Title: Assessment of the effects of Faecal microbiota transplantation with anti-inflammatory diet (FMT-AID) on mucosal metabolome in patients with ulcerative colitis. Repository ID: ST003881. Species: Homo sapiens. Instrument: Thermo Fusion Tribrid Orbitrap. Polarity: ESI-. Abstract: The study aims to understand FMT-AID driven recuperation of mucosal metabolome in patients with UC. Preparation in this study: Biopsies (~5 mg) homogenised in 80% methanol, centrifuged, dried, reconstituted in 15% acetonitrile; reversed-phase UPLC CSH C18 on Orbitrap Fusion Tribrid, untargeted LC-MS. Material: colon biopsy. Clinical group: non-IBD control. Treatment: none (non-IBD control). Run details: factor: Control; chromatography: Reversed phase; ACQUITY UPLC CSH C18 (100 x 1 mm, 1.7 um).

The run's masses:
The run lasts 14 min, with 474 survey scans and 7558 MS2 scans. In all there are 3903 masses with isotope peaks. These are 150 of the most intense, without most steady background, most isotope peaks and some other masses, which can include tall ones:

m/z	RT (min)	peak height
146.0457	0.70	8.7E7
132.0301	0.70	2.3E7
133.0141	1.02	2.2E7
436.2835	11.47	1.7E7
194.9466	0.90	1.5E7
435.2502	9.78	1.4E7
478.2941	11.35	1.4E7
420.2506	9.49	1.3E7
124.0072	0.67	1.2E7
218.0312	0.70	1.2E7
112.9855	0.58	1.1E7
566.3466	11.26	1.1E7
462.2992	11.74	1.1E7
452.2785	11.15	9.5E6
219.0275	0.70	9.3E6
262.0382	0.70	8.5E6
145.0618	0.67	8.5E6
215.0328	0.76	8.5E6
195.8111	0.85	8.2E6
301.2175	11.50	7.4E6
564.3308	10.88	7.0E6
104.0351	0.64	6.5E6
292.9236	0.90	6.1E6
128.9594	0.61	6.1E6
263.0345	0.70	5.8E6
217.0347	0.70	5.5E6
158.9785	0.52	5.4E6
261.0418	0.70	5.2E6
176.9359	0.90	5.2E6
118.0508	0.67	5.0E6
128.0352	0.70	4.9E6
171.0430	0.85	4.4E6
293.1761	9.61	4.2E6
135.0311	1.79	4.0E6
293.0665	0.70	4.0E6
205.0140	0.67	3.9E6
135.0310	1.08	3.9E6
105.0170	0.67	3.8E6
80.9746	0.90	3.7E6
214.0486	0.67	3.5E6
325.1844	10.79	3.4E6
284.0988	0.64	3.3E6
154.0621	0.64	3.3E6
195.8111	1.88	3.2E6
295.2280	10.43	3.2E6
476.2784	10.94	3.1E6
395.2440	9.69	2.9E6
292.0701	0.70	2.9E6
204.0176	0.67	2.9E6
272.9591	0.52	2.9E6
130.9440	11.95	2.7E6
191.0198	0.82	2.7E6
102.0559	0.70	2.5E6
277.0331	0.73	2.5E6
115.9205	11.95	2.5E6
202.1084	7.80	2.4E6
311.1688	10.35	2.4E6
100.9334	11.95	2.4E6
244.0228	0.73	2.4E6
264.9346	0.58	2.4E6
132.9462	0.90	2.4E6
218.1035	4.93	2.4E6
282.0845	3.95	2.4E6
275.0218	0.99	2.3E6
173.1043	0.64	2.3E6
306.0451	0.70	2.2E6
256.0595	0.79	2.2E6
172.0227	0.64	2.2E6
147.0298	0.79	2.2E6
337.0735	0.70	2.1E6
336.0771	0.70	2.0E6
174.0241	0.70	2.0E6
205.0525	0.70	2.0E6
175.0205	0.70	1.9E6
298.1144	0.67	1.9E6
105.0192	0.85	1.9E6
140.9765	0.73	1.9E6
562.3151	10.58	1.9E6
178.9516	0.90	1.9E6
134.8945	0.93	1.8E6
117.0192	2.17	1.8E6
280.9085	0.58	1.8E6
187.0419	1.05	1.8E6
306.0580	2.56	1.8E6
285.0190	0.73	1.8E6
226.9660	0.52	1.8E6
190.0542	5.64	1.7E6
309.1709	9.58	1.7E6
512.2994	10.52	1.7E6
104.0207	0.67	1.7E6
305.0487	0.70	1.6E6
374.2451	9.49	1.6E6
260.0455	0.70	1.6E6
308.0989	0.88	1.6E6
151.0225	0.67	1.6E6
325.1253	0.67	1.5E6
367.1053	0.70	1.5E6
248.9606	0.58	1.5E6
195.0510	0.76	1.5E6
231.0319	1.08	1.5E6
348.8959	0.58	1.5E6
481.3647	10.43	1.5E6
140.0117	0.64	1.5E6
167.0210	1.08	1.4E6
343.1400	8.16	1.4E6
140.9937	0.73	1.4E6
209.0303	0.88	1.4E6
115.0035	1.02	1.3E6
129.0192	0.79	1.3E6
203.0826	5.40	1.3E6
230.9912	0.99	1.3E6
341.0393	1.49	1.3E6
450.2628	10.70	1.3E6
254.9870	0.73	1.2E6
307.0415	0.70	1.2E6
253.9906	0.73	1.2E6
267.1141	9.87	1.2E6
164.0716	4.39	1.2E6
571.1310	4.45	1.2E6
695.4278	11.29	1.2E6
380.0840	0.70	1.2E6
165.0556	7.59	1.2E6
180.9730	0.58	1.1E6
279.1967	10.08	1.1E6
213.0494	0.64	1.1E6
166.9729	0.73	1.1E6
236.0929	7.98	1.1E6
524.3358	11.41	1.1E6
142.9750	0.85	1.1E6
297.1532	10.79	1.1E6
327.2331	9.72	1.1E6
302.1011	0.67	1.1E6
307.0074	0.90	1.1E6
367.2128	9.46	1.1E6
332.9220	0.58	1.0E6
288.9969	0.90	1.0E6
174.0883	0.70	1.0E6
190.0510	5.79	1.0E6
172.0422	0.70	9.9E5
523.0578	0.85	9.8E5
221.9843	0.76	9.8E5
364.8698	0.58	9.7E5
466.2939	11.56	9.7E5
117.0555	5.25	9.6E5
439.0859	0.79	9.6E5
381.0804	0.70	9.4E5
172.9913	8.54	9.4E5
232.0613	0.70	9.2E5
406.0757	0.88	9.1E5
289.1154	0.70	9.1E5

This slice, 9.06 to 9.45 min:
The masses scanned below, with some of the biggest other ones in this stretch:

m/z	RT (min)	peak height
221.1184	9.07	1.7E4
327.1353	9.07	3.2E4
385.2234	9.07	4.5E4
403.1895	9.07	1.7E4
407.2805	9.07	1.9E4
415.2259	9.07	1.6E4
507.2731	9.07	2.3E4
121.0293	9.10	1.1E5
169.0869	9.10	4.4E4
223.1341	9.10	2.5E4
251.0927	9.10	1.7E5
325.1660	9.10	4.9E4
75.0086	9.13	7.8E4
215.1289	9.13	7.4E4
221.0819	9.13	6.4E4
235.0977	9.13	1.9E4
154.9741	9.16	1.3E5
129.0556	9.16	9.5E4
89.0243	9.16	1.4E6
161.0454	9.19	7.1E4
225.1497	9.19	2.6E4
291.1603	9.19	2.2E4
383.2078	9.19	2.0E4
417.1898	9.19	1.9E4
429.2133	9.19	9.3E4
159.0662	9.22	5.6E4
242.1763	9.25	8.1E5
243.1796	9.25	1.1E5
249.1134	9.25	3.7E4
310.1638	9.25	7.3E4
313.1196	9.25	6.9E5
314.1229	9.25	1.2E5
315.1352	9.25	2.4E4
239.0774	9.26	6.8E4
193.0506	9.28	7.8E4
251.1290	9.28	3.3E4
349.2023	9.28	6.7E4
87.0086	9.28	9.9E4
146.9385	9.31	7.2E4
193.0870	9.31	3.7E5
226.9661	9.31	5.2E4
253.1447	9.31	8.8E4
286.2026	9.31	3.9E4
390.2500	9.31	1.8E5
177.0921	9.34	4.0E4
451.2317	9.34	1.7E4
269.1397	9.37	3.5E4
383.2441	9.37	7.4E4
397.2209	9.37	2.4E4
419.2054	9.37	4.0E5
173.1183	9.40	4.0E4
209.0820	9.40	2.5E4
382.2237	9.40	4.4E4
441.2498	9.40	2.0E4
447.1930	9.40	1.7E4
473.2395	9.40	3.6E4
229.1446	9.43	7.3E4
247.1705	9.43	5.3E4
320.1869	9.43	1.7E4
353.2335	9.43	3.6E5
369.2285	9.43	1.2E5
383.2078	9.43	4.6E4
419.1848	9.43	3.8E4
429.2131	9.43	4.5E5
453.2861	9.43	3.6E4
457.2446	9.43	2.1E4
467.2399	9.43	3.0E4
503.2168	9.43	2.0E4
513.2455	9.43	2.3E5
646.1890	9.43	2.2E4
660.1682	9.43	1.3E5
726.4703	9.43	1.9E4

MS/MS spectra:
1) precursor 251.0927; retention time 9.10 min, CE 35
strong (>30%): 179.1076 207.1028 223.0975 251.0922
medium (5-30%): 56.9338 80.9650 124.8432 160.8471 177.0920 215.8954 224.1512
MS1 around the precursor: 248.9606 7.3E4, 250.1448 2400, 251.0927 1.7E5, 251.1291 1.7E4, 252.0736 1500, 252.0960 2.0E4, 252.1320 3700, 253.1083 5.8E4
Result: C13H15O5-; most likely C13H16O5 as [M-H]-. No structure assigned.
Peak assignments:
251.0922: precursor
223.0975: C12H15O4- (CO lost)
207.1028: C12H15O3- (CO2 lost)
179.1076: C11H15O2- (C2O3 lost)
177.0920: C11H13O2- (C2H2O3 lost)

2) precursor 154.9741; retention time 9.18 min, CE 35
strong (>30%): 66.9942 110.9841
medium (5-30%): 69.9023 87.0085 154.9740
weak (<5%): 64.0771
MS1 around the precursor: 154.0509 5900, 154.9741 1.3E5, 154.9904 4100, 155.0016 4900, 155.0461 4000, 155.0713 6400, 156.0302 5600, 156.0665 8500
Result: Losses from the precursor: CO2 to 110.9841. Formula: undetermined. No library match.

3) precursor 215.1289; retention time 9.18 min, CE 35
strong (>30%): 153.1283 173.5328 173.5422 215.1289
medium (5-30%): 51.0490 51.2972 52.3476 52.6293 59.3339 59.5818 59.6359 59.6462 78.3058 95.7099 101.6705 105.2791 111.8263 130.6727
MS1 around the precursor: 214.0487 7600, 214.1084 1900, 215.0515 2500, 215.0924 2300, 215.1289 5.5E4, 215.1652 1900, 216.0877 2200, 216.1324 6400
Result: Composition C11H19O4-; not identified further. A better scan would help confirm this. Some main peaks are unassigned, so the spectrum may be mixed.

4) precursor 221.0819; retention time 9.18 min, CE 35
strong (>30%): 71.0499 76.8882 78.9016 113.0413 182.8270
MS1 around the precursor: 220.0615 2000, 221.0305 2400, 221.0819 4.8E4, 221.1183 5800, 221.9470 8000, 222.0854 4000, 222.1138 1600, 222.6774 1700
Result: Best ion formula, uncertain: C12H13O4-. A better scan would help confirm this. Some main peaks are unassigned, so the spectrum may be mixed.

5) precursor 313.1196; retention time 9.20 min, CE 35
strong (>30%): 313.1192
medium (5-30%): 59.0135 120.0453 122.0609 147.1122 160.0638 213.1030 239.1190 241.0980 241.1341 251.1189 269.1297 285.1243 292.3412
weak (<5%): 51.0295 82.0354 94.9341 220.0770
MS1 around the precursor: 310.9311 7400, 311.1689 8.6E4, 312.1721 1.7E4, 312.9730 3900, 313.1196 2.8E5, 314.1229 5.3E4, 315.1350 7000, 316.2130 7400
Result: C17H17N2O4-; most likely C17H18N2O4 as [M-H]-. No structure assigned.
Peak assignments:
313.1192: precursor
285.1243: C16H17N2O3- (CO lost)
269.1297: C16H17N2O2- (CO2 lost)
251.1189: C16H15N2O- (CH2O3 lost)
241.1341: C15H17N2O- (C2O3 lost)
241.0980: C14H13N2O2- (C3H4O2 lost)
239.1190: C15H15N2O- (C2H2O3 lost)
220.0770: C15H10NO- (C2H7NO3 lost)
213.1030: C13H13N2O- (C4H4O3 lost)
160.0638: C9H8N2O-•
122.0609: C7H8NO- (C10H9NO3 lost)
120.0453: C7H6NO- (C10H11NO3 lost)
59.0135: C2H3O2-

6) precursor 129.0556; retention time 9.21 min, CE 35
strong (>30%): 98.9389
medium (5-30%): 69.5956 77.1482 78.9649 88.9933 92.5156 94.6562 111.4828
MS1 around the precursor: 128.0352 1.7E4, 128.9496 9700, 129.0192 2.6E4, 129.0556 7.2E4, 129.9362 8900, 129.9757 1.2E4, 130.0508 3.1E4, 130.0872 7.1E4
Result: Best ion formula, uncertain: C6H9O3-. A better scan would help confirm this. Some main peaks are unassigned, so the spectrum may be mixed.

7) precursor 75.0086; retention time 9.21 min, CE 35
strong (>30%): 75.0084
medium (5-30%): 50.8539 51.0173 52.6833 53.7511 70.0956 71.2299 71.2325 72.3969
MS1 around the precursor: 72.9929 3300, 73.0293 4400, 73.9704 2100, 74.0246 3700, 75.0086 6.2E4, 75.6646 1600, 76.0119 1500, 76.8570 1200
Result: Composition C2H3O3-; not identified further. May be an in-source fragment. Some main peaks are unassigned, so the spectrum may be mixed.

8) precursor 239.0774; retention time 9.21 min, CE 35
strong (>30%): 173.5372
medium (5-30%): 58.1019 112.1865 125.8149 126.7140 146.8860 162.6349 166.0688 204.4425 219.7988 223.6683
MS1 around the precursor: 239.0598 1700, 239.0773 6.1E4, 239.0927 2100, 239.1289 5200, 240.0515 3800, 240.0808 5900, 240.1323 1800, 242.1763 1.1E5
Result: Best ion formula, uncertain: C8H15O8-. A better scan would help confirm this. Some main peaks are unassigned, so the spectrum may be mixed.

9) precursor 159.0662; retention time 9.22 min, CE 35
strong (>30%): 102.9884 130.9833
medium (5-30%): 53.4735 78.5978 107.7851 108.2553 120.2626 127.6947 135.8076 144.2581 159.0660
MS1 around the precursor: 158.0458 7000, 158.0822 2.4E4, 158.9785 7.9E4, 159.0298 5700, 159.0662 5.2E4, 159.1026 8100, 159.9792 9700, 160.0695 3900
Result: Best ion formula, uncertain: C7H11O4-. A better scan would help confirm this. Some main peaks are unassigned, so the spectrum may be mixed. The spectrum may be mixed.

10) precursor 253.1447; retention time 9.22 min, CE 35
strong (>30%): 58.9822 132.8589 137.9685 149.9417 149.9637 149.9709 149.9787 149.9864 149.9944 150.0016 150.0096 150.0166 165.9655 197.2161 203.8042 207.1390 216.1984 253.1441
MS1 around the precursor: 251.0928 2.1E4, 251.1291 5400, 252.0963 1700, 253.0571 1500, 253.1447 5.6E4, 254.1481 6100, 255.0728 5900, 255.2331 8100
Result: Best ion formula, uncertain: C14H21O4-. Some main peaks are unassigned, so the spectrum may be mixed.

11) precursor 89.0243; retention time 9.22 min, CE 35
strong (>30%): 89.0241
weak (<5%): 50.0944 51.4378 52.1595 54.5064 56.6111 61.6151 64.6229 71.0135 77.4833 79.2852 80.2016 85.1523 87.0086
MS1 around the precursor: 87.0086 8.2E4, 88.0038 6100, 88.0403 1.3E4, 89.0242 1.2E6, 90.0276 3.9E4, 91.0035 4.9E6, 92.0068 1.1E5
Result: Composition C3H5O3-; not identified further. A better scan would help confirm this.

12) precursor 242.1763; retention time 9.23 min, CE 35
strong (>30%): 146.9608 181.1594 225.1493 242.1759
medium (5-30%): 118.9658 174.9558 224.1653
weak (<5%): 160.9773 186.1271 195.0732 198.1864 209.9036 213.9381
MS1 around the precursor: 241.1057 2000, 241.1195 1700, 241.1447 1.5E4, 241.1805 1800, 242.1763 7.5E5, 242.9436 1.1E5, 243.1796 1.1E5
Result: C13H24NO3-; most likely C13H25NO3 as [M-H]-. No structure assigned. Likely class: Fatty Acyls.
Chance of each structure for C13H25NO3 [M-H]-:
13-amino-13-oxotridecanoic acid, NC(=O)CCCCCCCCCCCC(=O)O (in silico), p=20%
none of these, p=80%
Peak assignments:
242.1759: precursor
225.1493: C13H21O3- (NH3 lost)
224.1653: C13H22NO2- (H2O lost)
198.1864: C12H24NO- (CO2 lost)
181.1594: C12H21O- (CH3NO2 lost)

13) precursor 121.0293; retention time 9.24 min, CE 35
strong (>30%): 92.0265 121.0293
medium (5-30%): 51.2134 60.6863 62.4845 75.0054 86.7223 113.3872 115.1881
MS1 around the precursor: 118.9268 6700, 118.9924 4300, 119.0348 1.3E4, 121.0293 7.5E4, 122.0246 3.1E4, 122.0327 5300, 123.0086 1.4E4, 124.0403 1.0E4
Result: [M-H]- of C7H6O2; a weak lead is 3-Hydroxybenzaldehyde, O=Cc1cccc(O)c1 or something close to it.

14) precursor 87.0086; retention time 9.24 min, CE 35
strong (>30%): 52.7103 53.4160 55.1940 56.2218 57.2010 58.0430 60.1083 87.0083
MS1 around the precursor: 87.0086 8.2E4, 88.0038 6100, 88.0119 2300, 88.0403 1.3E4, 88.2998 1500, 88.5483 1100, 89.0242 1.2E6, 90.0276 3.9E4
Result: Composition C3H3O3-; not identified further. May be an in-source fragment. Some main peaks are unassigned, so the spectrum may be mixed.

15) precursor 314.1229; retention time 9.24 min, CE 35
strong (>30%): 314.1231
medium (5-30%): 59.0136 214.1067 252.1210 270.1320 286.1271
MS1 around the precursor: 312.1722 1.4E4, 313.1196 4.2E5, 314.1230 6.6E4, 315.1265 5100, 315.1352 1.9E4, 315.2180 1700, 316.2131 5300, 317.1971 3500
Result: Composition C17H17N2O4-; not identified further. What was isolated is the M+1 isotope of that ion.

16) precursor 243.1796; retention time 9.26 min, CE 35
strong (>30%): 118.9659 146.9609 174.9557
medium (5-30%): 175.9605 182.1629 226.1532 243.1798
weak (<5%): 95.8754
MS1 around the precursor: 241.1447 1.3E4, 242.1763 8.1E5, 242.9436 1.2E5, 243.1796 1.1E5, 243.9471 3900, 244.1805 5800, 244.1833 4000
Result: Composition C13H24NO3-; not identified further. What was isolated is the M+1 isotope of that ion. The spectrum may be mixed.

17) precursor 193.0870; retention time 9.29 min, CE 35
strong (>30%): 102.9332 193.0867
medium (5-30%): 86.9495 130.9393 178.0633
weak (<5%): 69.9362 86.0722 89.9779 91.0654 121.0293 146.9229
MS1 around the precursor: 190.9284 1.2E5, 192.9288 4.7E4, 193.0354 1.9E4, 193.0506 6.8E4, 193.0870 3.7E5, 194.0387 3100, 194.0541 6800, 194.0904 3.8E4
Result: Best ion formula, uncertain: C11H13O3-.

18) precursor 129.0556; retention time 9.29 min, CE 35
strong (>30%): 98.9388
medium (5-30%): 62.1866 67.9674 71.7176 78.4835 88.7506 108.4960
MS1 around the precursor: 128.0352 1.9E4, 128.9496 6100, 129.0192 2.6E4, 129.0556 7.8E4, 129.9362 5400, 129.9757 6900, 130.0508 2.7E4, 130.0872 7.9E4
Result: Best ion formula, uncertain: C6H9O3-. A better scan would help confirm this. Some main peaks are unassigned, so the spectrum may be mixed.

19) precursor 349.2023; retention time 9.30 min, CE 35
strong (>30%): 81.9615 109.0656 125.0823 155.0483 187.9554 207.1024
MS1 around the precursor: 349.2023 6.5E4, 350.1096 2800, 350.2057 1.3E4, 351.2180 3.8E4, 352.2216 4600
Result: Composition C20H29O5-; not identified further.
Peak assignments:
207.1024: C12H15O3- (C8H14O2 lost)
109.0656: C7H9O-

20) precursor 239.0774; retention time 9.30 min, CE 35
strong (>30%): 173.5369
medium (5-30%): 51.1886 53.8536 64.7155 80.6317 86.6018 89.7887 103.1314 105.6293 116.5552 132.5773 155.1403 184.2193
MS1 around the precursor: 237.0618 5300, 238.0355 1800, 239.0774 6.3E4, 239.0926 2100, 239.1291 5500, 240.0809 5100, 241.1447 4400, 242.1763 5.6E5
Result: Best ion formula, uncertain: C8H15O8-. Some main peaks are unassigned, so the spectrum may be mixed.

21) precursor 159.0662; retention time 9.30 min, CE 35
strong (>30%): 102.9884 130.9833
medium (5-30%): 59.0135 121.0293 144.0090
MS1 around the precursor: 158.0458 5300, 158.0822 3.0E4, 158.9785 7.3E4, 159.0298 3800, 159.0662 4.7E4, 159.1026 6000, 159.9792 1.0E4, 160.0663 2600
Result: Best ion formula, uncertain: C7H11O4-. Some main peaks are unassigned, so the spectrum may be mixed. The spectrum may be mixed.

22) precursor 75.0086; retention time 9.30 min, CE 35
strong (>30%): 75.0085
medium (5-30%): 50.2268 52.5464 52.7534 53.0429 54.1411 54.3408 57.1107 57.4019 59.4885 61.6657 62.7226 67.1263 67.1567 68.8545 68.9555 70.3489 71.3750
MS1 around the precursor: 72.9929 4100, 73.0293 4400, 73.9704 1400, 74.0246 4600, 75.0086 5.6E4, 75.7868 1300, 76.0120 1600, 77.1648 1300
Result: Composition C2H3O3-; not identified further. May be an in-source fragment. Some main peaks are unassigned, so the spectrum may be mixed.

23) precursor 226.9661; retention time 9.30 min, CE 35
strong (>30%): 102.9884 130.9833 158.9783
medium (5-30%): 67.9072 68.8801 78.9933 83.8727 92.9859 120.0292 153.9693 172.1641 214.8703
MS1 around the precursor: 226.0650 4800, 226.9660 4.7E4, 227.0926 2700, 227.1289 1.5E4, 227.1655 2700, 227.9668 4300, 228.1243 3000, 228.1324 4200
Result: Reads as inorganic or metal-containing ion. A better scan would help confirm this.

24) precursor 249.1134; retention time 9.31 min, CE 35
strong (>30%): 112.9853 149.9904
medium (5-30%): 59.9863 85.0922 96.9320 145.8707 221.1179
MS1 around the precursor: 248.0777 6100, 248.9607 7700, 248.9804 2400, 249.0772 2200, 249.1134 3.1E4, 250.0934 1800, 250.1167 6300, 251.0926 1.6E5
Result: Composition C14H17O4-; not identified further. A better scan would help confirm this. Some main peaks are unassigned, so the spectrum may be mixed.

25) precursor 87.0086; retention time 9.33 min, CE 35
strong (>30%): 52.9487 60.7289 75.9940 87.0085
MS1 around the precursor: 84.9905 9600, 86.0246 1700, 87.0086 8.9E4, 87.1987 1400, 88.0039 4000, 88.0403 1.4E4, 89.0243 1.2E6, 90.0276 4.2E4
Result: Composition C3H3O3-; not identified further. May be an in-source fragment. Some main peaks are unassigned, so the spectrum may be mixed.

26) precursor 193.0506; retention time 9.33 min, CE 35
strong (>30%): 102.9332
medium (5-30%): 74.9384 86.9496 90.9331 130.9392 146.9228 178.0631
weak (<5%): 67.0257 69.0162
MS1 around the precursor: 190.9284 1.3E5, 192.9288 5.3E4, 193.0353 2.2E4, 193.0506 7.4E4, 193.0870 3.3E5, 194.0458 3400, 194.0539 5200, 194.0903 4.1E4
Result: Best ion formula, uncertain: C10H9O4-. The spectrum may be mixed.

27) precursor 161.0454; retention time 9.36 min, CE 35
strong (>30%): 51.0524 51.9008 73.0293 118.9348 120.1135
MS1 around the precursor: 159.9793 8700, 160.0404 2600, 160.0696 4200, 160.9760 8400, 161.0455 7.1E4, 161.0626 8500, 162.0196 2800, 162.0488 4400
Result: Best ion formula, uncertain: C6H9O5-. Some main peaks are unassigned, so the spectrum may be mixed.

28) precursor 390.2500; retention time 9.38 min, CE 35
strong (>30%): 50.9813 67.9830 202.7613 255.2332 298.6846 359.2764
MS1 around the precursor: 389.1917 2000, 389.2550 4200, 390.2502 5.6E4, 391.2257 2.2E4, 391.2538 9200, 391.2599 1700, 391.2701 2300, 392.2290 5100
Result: Best ion formula, uncertain: C19H36NO7-. A better scan would help confirm this. Some main peaks are unassigned, so the spectrum may be mixed.

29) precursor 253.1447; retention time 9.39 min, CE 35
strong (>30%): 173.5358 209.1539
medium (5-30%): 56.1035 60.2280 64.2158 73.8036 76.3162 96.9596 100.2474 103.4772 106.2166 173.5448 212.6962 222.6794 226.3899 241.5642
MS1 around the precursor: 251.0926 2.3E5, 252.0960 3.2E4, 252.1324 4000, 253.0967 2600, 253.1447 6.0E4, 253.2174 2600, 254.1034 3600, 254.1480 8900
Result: Composition C14H21O4-; not identified further. Some main peaks are unassigned, so the spectrum may be mixed.

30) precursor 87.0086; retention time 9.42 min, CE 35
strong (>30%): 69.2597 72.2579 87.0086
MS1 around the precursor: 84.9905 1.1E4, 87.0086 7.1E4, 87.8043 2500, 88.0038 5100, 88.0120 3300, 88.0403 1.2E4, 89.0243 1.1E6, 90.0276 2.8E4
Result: Composition C3H3O3-; not identified further. May be an in-source fragment. Some main peaks are unassigned, so the spectrum may be mixed.

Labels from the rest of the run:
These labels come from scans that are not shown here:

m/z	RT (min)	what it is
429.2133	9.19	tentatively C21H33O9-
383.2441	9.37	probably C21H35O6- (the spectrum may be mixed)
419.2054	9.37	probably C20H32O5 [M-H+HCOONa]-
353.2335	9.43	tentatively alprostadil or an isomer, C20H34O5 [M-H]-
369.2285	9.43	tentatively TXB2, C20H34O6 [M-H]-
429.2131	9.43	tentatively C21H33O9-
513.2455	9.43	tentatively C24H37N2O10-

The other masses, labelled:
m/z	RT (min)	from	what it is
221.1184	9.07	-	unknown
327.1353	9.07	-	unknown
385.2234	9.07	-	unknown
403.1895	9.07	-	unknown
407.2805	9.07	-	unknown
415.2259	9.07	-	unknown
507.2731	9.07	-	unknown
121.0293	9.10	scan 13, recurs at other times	tentatively 3-Hydroxybenzaldehyde or an isomer, C7H6O2 [M-H]- (perhaps background, or a peak's tail)
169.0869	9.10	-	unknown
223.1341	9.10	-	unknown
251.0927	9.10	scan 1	probably C13H16O5 [M-H]-
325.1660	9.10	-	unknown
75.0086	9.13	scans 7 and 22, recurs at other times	probably C2H3O3- (the spectrum may be mixed) (perhaps background, or a peak's tail)
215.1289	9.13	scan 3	probably C11H19O4- (the spectrum may be mixed)
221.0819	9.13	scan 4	tentatively C12H13O4- (the spectrum may be mixed)
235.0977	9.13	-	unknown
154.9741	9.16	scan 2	unknown
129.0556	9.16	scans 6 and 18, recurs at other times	tentatively C6H9O3- (the spectrum may be mixed) (perhaps background, or a peak's tail)
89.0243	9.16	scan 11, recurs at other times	probably C3H5O3- (perhaps background, or a peak's tail)
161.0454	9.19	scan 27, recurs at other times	tentatively C6H9O5- (the spectrum may be mixed) (perhaps background, or a peak's tail)
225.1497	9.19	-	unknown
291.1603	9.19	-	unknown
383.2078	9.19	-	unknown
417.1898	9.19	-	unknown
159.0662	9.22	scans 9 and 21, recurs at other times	tentatively C7H11O4- (the spectrum may be mixed) (perhaps background, or a peak's tail)
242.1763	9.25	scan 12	probably C13H25NO3 [M-H]-
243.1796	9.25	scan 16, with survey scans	probably an isotope peak of 242.1763
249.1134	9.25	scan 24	probably C14H17O4- (the spectrum may be mixed)
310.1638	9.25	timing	probably [M-H+HCOONa]- of the molecule that gives 242.1763 (C13H25NO3)
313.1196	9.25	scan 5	probably C17H18N2O4 [M-H]-
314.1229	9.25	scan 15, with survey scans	probably an isotope peak of 313.1196
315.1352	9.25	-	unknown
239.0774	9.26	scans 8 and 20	tentatively C8H15O8- (the spectrum may be mixed)
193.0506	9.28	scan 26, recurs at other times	tentatively C10H9O4- (the spectrum may be mixed) (perhaps background, or a peak's tail)
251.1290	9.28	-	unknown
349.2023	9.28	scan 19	C20H29O5-
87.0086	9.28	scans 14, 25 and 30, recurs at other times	probably C3H3O3- (the spectrum may be mixed) (perhaps background, or a peak's tail)
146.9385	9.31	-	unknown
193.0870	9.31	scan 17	tentatively C11H13O3-
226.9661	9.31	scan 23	probably an inorganic or metal-containing ion
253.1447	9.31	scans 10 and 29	tentatively C14H21O4- (the spectrum may be mixed)
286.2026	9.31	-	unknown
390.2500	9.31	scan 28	tentatively C19H36NO7- (the spectrum may be mixed)
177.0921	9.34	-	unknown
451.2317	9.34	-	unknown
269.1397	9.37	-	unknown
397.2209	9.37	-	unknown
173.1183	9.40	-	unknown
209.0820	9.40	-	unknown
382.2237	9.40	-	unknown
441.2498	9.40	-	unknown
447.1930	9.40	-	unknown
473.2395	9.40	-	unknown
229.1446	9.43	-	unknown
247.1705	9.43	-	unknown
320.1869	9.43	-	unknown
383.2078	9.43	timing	probably [M-H]- of the molecule that gives 429.2131 (tentatively C20H32O7)
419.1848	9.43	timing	probably [M+Cl]- of the molecule that gives 429.2131 (tentatively C20H32O7)
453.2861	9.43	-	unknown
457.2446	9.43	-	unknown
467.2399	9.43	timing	probably [M-H]- of the molecule that gives 513.2455 (tentatively C23H36N2O8)
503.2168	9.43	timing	probably [M+Cl]- of the molecule that gives 513.2455 (tentatively C23H36N2O8)
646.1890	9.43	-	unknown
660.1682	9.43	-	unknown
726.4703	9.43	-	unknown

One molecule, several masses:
- At 9.25 min, 2 masses probably come from one molecule, C13H25NO3: 242.1763 [M-H]- and 310.1638 [M-H+HCOONa]-.
- At 9.43 min, 3 masses probably come from one molecule, C20H32O7: 429.2131 [M+HCOO]-, 383.2078 [M-H]- and 419.1848 [M+Cl]-.
- At 9.43 min, 3 masses probably come from one molecule, C23H36N2O8: 513.2455 [M+HCOO]-, 467.2399 [M-H]- and 503.2168 [M+Cl]-.